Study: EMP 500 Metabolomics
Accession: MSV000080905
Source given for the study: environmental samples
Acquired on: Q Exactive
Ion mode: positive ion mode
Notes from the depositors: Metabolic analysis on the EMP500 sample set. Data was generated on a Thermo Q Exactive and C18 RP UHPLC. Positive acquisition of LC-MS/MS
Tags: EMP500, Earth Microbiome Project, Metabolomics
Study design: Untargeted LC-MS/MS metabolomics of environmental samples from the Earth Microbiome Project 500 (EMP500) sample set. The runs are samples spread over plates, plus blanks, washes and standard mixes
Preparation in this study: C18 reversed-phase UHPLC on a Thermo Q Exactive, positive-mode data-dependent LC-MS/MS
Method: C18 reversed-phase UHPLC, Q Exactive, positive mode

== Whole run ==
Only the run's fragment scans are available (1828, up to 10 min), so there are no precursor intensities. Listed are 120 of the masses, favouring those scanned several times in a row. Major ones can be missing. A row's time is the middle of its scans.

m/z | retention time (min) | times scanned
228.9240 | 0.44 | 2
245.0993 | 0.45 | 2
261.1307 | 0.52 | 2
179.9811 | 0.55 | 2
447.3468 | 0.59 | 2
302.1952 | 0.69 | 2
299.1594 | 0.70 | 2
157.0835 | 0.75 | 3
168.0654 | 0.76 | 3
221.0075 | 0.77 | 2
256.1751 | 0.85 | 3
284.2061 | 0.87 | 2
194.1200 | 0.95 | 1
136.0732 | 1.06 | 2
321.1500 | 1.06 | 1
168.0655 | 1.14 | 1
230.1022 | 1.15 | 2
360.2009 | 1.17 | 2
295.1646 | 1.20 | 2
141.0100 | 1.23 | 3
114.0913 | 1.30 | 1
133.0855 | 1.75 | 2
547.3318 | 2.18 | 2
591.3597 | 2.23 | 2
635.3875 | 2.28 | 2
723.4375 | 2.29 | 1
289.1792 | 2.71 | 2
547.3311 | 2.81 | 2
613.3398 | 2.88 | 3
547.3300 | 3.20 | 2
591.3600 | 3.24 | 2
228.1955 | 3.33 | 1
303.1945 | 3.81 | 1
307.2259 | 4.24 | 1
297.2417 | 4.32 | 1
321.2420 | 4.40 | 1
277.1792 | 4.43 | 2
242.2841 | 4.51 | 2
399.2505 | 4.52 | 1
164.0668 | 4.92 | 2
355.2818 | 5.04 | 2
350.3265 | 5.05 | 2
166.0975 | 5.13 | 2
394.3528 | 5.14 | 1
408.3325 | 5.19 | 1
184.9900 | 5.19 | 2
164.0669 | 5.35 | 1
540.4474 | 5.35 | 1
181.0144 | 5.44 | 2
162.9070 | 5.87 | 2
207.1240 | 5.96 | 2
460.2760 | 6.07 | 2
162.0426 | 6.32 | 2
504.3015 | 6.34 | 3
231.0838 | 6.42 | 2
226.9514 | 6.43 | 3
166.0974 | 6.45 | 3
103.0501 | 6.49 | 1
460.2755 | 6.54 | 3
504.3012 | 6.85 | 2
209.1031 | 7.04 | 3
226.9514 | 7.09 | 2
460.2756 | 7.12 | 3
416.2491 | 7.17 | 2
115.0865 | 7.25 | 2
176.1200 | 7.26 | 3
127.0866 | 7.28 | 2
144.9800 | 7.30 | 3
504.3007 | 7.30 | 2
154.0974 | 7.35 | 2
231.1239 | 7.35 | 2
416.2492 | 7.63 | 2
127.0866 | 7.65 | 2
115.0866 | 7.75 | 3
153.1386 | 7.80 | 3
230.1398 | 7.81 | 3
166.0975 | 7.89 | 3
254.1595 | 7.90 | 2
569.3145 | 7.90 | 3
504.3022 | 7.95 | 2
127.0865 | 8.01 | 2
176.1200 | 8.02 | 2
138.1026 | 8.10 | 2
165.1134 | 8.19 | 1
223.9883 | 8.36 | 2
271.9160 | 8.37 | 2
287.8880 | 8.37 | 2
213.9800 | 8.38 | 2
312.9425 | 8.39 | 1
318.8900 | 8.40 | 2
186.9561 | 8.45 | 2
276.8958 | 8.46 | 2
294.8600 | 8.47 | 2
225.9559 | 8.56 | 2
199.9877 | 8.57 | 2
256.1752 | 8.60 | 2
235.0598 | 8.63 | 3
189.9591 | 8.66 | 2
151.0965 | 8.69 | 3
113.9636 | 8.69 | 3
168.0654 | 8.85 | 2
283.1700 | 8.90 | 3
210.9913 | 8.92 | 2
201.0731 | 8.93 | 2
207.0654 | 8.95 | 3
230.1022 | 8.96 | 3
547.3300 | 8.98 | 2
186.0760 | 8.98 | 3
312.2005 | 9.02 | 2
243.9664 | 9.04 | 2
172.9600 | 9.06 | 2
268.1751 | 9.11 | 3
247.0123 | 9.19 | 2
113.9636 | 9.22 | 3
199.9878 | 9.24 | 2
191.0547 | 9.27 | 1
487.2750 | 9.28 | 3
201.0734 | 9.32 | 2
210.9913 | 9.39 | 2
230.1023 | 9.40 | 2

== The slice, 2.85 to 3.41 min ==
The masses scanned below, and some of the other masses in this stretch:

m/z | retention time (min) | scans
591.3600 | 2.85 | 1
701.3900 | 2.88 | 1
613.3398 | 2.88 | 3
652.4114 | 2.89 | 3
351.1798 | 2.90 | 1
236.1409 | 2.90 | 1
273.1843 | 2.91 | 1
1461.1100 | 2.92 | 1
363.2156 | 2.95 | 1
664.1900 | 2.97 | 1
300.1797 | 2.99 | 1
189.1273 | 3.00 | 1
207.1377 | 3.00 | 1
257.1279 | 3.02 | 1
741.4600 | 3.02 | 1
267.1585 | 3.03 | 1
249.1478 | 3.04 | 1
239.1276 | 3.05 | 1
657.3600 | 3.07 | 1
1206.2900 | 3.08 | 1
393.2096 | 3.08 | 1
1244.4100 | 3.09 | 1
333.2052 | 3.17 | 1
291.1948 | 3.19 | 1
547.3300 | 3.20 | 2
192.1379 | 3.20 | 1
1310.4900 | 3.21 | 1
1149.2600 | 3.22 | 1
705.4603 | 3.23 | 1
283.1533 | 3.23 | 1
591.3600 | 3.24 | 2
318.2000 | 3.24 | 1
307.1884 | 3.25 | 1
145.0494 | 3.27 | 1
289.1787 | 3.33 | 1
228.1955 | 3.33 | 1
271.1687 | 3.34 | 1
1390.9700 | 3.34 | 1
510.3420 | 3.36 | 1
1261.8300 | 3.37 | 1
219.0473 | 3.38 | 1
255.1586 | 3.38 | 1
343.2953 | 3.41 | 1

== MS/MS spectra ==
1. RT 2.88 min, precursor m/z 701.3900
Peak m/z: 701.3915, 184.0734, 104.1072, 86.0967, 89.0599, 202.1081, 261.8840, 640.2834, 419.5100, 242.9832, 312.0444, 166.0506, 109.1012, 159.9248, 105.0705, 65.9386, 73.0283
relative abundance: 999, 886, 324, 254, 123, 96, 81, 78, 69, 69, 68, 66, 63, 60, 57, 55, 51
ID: Fragments with one fitting formula: 109.1012 C8H13+, 105.0705 C8H9+, 104.1072 C5H14NO+, 89.0599 C4H9O2+, 86.0967 C5H12N+, 73.0283 C3H5O2+. Commonly read as 104.1072 (choline), though other structures fit. No confident formula. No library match.

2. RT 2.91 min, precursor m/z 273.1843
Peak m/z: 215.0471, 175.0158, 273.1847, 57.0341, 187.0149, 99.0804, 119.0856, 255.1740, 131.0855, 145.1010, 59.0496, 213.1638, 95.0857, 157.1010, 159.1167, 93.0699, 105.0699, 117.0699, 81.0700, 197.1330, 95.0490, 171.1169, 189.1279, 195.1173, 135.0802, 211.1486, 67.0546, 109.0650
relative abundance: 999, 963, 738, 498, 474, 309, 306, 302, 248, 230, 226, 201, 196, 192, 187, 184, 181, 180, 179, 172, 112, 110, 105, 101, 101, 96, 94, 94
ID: Ion formula C18H25O2+; adduct and structure open.
Peak assignments: m/z 57.0341 C3H5O+; m/z 59.0496 C3H7O+; m/z 67.0546 C5H7+; m/z 81.0700 C6H9+; m/z 93.0699 C7H9+; m/z 95.0490 C6H7O+; m/z 95.0857 C7H11+; m/z 99.0804 C6H11O+; m/z 105.0699 C8H9+; m/z 109.0650 C7H9O+; m/z 117.0699 C9H9+; m/z 119.0856 C9H11+; m/z 131.0855 C10H11+; m/z 135.0802 C9H11O+; m/z 145.1010 C11H13+; m/z 157.1010 C12H13+; m/z 159.1167 C12H15+; m/z 171.1169 C13H15+; m/z 189.1279 C13H17O+ (loss of C5H8O); m/z 195.1173 C15H15+; m/z 197.1330 C15H17+ (loss of C3H8O2); m/z 211.1486 C16H19+ (loss of C2H6O2); m/z 213.1638 C16H21+ (loss of C2H4O2); m/z 255.1740 C18H23O+ (loss of H2O); m/z 273.1847 precursor

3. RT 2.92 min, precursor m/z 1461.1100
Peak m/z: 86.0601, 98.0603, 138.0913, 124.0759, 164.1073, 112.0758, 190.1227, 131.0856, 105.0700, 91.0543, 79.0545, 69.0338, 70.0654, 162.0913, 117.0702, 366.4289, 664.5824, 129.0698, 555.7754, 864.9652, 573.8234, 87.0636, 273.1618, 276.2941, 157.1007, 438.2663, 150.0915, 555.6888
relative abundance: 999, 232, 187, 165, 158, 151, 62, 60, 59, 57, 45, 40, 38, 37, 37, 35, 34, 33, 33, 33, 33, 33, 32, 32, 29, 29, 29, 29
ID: Fragments with one fitting formula: 164.1073 C10H14NO+, 138.0913 C8H12NO+, 131.0856 C10H11+, 124.0759 C7H10NO+, 112.0758 C6H10NO+, 105.0700 C8H9+, 98.0603 C5H8NO+, 91.0543 C7H7+, 86.0601 C4H8NO+. No confident formula. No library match.

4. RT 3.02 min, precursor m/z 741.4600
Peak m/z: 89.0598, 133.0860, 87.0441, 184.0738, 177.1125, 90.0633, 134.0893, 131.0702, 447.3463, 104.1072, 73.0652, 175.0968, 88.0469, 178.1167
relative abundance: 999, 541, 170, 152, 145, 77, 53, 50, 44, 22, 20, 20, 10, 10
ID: Fragments with one fitting formula: 131.0702 C6H11O3+, 89.0598 C4H9O2+, 87.0441 C4H7O2+. Commonly read as 89.0598 (polyethylene glycol unit), though other structures fit. No confident formula. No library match.

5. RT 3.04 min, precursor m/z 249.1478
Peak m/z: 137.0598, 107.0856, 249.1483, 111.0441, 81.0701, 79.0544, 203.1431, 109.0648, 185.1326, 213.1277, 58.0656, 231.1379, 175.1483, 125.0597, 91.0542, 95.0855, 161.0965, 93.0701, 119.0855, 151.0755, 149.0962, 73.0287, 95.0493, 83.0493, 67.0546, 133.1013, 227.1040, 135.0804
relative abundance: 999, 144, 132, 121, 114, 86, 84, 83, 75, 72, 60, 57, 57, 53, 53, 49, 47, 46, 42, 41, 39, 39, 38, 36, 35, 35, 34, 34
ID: Ion formula C15H21O3+; adduct and structure open.
Peak assignments: m/z 79.0544 C6H7+; m/z 81.0701 C6H9+; m/z 91.0542 C7H7+; m/z 93.0701 C7H9+; m/z 95.0855 C7H11+; m/z 107.0856 C8H11+; m/z 109.0648 C7H9O+; m/z 111.0441 C6H7O2+; m/z 119.0855 C9H11+; m/z 125.0597 C7H9O2+; m/z 137.0598 C8H9O2+; m/z 151.0755 C9H11O2+ (loss of C6H10O); m/z 161.0965 C11H13O+ (loss of C4H8O2); m/z 175.1483 C13H19+ (loss of C2H2O3); m/z 185.1326 C14H17+ (loss of CH2O2 + H2O); m/z 203.1431 C14H19O+ (loss of CH2O2); m/z 213.1277 C15H17O+ (loss of 2 H2O); m/z 231.1379 C15H19O2+ (loss of H2O); m/z 249.1483 precursor

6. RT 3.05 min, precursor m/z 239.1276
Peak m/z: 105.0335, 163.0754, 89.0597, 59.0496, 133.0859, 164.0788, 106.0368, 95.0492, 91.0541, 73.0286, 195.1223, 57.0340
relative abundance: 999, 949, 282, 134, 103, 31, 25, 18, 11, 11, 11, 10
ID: C13H19O4+; most likely C13H18O4 as [M+H]+. No structure assigned.
Peak assignments: m/z 59.0496 C3H7O+; m/z 89.0597 C4H9O2+; m/z 105.0335 C7H5O+; m/z 163.0754 C10H11O2+ (loss of C3H8O2)
Structure candidates for C13H18O4 [M+H]+, most likely first: 2-[2-(2-methoxyethoxy)ethoxy]-1-phenylethanone, COCCOCCOCC(=O)c1ccccc1: 0.14; 1-(2-hydroxypropoxy)propan-2-yl benzoate, CC(O)COCC(C)OC(=O)c1ccccc1: 0.09; something else: 0.77

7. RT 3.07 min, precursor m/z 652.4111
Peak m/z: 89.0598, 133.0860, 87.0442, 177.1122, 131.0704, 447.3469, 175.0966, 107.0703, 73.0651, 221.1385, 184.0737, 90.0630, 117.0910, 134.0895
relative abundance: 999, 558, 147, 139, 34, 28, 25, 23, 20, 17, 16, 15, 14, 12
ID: C28H58O15, [M+NH4]+: HO-PEG14-OH or an isomer (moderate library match). O(CCOCCOCCOCCOCCOCCOCCO)CCOCCOCCOCCOCCOCCOCCO.
Peak assignments: m/z 73.0651 C4H9O+; m/z 87.0442 C4H7O2+; m/z 89.0598 C4H9O2+; m/z 117.0910 C6H13O2+; m/z 131.0704 C6H11O3+; m/z 175.0966 C8H15O4+; m/z 177.1122 C8H17O4+; m/z 221.1385 C10H21O5+

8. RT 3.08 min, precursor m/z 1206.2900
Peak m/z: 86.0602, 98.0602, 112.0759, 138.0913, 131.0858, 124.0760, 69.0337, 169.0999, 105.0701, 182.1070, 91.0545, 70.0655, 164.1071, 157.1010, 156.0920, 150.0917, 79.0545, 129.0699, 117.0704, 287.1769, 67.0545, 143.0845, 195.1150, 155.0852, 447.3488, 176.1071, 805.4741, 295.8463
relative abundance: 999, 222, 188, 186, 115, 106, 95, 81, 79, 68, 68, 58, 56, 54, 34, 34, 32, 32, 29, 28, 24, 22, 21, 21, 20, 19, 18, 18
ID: Fragments with one fitting formula: 164.1071 C10H14NO+, 157.1010 C12H13+, 138.0913 C8H12NO+, 131.0858 C10H11+, 124.0760 C7H10NO+, 112.0759 C6H10NO+, 105.0701 C8H9+, 98.0602 C5H8NO+, 91.0545 C7H7+, 86.0602 C4H8NO+, 70.0655 C4H8N+, 69.0337 C4H5O+. No confident formula. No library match.

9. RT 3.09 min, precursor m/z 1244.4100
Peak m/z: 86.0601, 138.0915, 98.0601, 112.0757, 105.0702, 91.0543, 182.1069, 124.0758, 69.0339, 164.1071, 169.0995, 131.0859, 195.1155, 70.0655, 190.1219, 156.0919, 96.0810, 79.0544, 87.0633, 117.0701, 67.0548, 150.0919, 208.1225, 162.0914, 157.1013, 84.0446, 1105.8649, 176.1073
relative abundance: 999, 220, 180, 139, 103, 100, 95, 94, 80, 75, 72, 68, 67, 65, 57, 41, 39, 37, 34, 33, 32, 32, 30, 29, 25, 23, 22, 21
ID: Fragments with one fitting formula: 164.1071 C10H14NO+, 138.0915 C8H12NO+, 131.0859 C10H11+, 124.0758 C7H10NO+, 112.0757 C6H10NO+, 105.0702 C8H9+, 98.0601 C5H8NO+, 91.0543 C7H7+, 86.0601 C4H8NO+, 70.0655 C4H8N+, 69.0339 C4H5O+. No confident formula. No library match.

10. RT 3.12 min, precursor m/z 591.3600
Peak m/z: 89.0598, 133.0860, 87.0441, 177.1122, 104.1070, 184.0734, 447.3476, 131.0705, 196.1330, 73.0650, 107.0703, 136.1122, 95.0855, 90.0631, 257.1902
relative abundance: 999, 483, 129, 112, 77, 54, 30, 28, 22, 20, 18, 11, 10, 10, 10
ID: [M+H]+ of C26H54O14. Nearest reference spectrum HO-PEG13-OH, OCCOCCOCCOCCOCCOCCOCCOCCOCCOCCOCCOCCOCCO; the fit is partial, so an isomer is as likely.
Peak assignments: m/z 87.0441 C4H7O2+; m/z 89.0598 C4H9O2+; m/z 131.0705 C6H11O3+; m/z 177.1122 C8H17O4+

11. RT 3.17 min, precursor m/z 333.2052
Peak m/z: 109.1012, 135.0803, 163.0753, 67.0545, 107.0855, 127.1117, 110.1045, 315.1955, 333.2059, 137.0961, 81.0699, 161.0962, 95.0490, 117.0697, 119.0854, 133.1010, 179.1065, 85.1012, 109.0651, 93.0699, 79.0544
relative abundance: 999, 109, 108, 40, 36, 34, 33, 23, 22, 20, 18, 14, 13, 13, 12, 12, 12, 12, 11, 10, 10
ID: Ion formula C20H29O4+; adduct and structure open.
Peak assignments: m/z 67.0545 C5H7+; m/z 109.1012 C8H13+; m/z 135.0803 C9H11O+; m/z 163.0753 C10H11O2+; m/z 333.2059 precursor

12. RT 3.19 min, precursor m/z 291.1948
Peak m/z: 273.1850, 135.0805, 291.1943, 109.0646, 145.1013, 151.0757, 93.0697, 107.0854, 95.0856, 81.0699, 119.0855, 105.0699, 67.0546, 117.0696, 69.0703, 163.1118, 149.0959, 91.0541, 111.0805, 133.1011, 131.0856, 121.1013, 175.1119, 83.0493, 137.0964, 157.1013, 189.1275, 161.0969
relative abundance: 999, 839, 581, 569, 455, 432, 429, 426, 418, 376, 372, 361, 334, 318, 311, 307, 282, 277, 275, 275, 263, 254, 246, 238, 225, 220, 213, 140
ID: Ion formula C18H27O3+; adduct and structure open.
Peak assignments: m/z 67.0546 C5H7+; m/z 69.0703 C5H9+; m/z 81.0699 C6H9+; m/z 83.0493 C5H7O+; m/z 91.0541 C7H7+; m/z 93.0697 C7H9+; m/z 95.0856 C7H11+; m/z 105.0699 C8H9+; m/z 107.0854 C8H11+; m/z 109.0646 C7H9O+; m/z 111.0805 C7H11O+; m/z 117.0696 C9H9+; m/z 119.0855 C9H11+; m/z 121.1013 C9H13+; m/z 131.0856 C10H11+; m/z 135.0805 C9H11O+; m/z 137.0964 C9H13O+; m/z 145.1013 C11H13+; m/z 149.0959 C10H13O+; m/z 151.0757 C9H11O2+; m/z 157.1013 C12H13+; m/z 161.0969 C11H13O+; m/z 163.1118 C11H15O+; m/z 175.1119 C12H15O+; m/z 189.1275 C13H17O+; m/z 273.1850 C18H25O2+ (loss of H2O); m/z 291.1943 precursor

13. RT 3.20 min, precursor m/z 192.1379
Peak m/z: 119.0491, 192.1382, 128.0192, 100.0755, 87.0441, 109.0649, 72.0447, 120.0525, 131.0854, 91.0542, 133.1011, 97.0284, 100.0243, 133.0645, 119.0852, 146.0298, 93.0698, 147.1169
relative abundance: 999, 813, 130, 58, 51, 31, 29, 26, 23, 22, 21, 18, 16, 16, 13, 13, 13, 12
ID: Ion formula C12H18NO+; adduct and structure open.
Peak assignments: m/z 100.0755 C5H10NO+ (loss of C7H8); m/z 119.0491 C8H7O+ (loss of C4H11N); m/z 192.1382 precursor

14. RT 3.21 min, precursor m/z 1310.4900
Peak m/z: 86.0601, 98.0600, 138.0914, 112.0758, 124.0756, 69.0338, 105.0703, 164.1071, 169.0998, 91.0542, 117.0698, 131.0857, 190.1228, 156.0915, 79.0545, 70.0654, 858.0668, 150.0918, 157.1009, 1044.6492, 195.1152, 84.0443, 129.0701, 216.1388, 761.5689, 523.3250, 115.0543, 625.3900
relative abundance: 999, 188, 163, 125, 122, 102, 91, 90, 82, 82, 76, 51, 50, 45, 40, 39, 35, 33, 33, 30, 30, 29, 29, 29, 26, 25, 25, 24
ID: Fragments with one fitting formula: 164.1071 C10H14NO+, 138.0914 C8H12NO+, 131.0857 C10H11+, 124.0756 C7H10NO+, 117.0698 C9H9+, 112.0758 C6H10NO+, 105.0703 C8H9+, 98.0600 C5H8NO+, 91.0542 C7H7+, 86.0601 C4H8NO+, 69.0338 C4H5O+. No confident formula. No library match.

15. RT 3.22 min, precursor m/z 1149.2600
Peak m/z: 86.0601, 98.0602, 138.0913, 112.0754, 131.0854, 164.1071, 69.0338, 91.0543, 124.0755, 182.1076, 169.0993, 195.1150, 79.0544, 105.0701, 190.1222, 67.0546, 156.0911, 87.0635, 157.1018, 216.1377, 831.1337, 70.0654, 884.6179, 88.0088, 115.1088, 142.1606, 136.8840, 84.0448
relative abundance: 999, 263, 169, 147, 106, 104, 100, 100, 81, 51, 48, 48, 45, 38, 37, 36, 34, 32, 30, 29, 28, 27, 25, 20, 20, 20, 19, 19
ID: Fragments with one fitting formula: 164.1071 C10H14NO+, 138.0913 C8H12NO+, 131.0854 C10H11+, 124.0755 C7H10NO+, 112.0754 C6H10NO+, 98.0602 C5H8NO+, 91.0543 C7H7+, 86.0601 C4H8NO+, 69.0338 C4H5O+. No confident formula. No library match.

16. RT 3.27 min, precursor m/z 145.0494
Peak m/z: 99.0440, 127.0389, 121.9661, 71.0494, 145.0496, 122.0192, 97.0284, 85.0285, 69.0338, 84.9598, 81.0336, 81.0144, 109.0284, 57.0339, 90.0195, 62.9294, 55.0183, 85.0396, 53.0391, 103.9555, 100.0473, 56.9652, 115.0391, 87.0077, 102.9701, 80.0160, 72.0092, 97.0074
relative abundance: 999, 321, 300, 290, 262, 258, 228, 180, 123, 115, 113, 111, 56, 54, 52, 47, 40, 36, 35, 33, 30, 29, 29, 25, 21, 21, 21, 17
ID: Ion formula C6H9O4+; adduct and structure open.
Peak assignments: m/z 55.0183 C3H3O+ (loss of C3H6O3); m/z 57.0339 C3H5O+ (loss of C3H4O3); m/z 69.0338 C4H5O+ (loss of C2H4O3); m/z 71.0494 C4H7O+ (loss of C2H2O3); m/z 81.0336 C5H5O+ (loss of CH2O2 + H2O); m/z 85.0285 C4H5O2+ (loss of C2H4O2); m/z 97.0284 C5H5O2+ (loss of CH4O2); m/z 99.0440 C5H7O2+ (loss of CH2O2); m/z 109.0284 C6H5O2+ (loss of 2 H2O); m/z 127.0389 C6H7O3+ (loss of H2O); m/z 145.0496 precursor

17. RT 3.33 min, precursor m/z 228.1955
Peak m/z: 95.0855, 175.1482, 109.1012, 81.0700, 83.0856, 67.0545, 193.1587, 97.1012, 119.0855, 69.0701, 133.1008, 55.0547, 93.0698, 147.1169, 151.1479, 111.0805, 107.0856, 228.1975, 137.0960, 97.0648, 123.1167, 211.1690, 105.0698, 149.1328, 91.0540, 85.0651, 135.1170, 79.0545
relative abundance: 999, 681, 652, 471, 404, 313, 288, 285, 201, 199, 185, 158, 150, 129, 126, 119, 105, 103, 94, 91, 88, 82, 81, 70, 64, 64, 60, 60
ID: Ion formula C13H26NO2+; adduct and structure open. Class: Fatty Acyls.
Peak assignments: m/z 55.0547 C4H7+; m/z 67.0545 C5H7+; m/z 69.0701 C5H9+; m/z 79.0545 C6H7+; m/z 81.0700 C6H9+; m/z 83.0856 C6H11+; m/z 85.0651 C5H9O+; m/z 91.0540 C7H7+; m/z 93.0698 C7H9+; m/z 95.0855 C7H11+; m/z 97.0648 C6H9O+; m/z 97.1012 C7H13+; m/z 105.0698 C8H9+; m/z 107.0856 C8H11+; m/z 109.1012 C8H13+; m/z 111.0805 C7H11O+; m/z 119.0855 C9H11+; m/z 123.1167 C9H15+; m/z 135.1170 C10H15+; m/z 147.1169 C11H15+; m/z 149.1328 C11H17+; m/z 151.1479 C11H19+ (loss of C2H7NO2); m/z 175.1482 C13H19+ (loss of 2 H2O + NH3); m/z 193.1587 C13H21O+ (loss of H2O + NH3); m/z 211.1690 C13H23O2+ (loss of NH3); m/z 228.1975 precursor

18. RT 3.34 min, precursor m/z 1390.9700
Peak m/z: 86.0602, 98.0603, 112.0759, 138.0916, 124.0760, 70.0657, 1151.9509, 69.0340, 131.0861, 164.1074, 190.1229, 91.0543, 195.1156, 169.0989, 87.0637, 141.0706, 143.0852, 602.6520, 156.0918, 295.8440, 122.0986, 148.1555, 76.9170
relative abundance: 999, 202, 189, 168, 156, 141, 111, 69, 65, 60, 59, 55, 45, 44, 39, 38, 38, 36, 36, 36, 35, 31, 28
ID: Fragments with one fitting formula: 164.1074 C10H14NO+, 138.0916 C8H12NO+, 131.0861 C10H11+, 124.0760 C7H10NO+, 112.0759 C6H10NO+, 98.0603 C5H8NO+, 91.0543 C7H7+, 86.0602 C4H8NO+, 70.0657 C4H8N+, 69.0340 C4H5O+. No confident formula. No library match.

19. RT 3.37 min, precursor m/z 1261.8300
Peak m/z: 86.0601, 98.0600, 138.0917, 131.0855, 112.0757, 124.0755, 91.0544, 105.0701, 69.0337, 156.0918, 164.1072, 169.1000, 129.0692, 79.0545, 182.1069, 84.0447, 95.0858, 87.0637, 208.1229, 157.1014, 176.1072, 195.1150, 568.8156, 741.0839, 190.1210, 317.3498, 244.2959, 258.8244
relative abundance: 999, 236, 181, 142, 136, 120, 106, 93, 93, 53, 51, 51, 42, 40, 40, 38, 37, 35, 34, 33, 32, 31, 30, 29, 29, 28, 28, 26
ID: Fragments with one fitting formula: 164.1072 C10H14NO+, 138.0917 C8H12NO+, 131.0855 C10H11+, 124.0755 C7H10NO+, 112.0757 C6H10NO+, 105.0701 C8H9+, 98.0600 C5H8NO+, 91.0544 C7H7+, 86.0601 C4H8NO+, 69.0337 C4H5O+. No confident formula. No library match.

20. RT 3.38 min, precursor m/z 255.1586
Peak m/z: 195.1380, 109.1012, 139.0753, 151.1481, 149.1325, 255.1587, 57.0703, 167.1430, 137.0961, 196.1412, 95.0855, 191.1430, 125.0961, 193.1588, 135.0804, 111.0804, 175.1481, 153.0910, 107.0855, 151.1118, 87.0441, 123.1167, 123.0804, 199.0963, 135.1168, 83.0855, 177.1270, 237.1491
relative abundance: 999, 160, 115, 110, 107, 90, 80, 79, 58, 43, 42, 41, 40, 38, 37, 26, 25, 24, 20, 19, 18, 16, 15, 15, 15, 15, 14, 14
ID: Ion formula C14H23O4+; adduct and structure open.
Peak assignments: m/z 57.0703 C4H9+; m/z 95.0855 C7H11+; m/z 109.1012 C8H13+; m/z 125.0961 C8H13O+; m/z 137.0961 C9H13O+; m/z 139.0753 C8H11O2+; m/z 149.1325 C11H17+; m/z 151.1481 C11H19+; m/z 167.1430 C11H19O+ (loss of C3H4O3); m/z 191.1430 C13H19O+ (loss of CH2O2 + H2O); m/z 195.1380 C12H19O2+ (loss of C2H4O2); m/z 255.1587 precursor

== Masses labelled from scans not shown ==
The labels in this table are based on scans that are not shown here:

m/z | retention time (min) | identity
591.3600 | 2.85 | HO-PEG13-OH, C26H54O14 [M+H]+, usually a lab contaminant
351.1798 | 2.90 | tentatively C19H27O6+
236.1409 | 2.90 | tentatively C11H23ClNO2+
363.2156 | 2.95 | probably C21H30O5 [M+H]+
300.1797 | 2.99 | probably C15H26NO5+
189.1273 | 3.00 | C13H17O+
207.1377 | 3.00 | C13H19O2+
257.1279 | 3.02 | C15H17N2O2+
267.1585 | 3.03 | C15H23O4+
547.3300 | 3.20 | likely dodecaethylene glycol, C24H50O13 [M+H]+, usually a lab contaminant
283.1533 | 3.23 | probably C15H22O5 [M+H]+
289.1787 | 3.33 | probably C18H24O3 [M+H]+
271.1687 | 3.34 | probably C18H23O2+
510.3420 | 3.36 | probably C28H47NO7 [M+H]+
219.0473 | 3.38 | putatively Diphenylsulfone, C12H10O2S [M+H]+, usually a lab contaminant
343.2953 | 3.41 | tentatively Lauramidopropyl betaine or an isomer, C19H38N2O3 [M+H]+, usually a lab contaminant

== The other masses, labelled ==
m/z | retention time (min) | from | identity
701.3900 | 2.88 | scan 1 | unknown
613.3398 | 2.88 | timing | probably [M+Na]+ of the molecule that gives 591.3600 (HO-PEG13-OH), usually a lab contaminant
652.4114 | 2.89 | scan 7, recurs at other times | tentatively HO-PEG14-OH or an isomer, C28H58O15 [M+NH4]+, usually a lab contaminant (perhaps background, or a peak's tail)
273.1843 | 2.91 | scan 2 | C18H25O2+
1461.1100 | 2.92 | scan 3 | unknown
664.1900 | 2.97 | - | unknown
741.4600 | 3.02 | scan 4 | unknown
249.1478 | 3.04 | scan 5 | C15H21O3+
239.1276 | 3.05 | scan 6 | probably C13H18O4 [M+H]+
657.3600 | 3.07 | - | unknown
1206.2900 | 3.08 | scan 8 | unknown
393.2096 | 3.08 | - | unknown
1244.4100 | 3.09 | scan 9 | unknown
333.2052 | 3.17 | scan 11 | C20H29O4+
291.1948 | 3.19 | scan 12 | C18H27O3+
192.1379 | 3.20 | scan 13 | C12H18NO+
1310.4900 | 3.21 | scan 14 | unknown
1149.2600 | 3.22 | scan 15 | unknown
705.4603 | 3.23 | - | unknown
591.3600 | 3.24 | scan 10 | tentatively HO-PEG13-OH or an isomer, C26H54O14 [M+H]+, usually a lab contaminant
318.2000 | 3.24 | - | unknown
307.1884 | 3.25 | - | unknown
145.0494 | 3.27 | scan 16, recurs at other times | C6H9O4+ (perhaps background, or a peak's tail)
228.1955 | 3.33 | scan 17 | C13H26NO2+
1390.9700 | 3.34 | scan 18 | unknown
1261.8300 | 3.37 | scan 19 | unknown
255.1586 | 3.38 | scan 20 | C14H23O4+

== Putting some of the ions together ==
- At 2.85 min, 2 masses probably come from one molecule, HO-PEG13-OH (C26H54O14), usually a lab contaminant: 591.3600 [M+H]+ and 613.3398 [M+Na]+.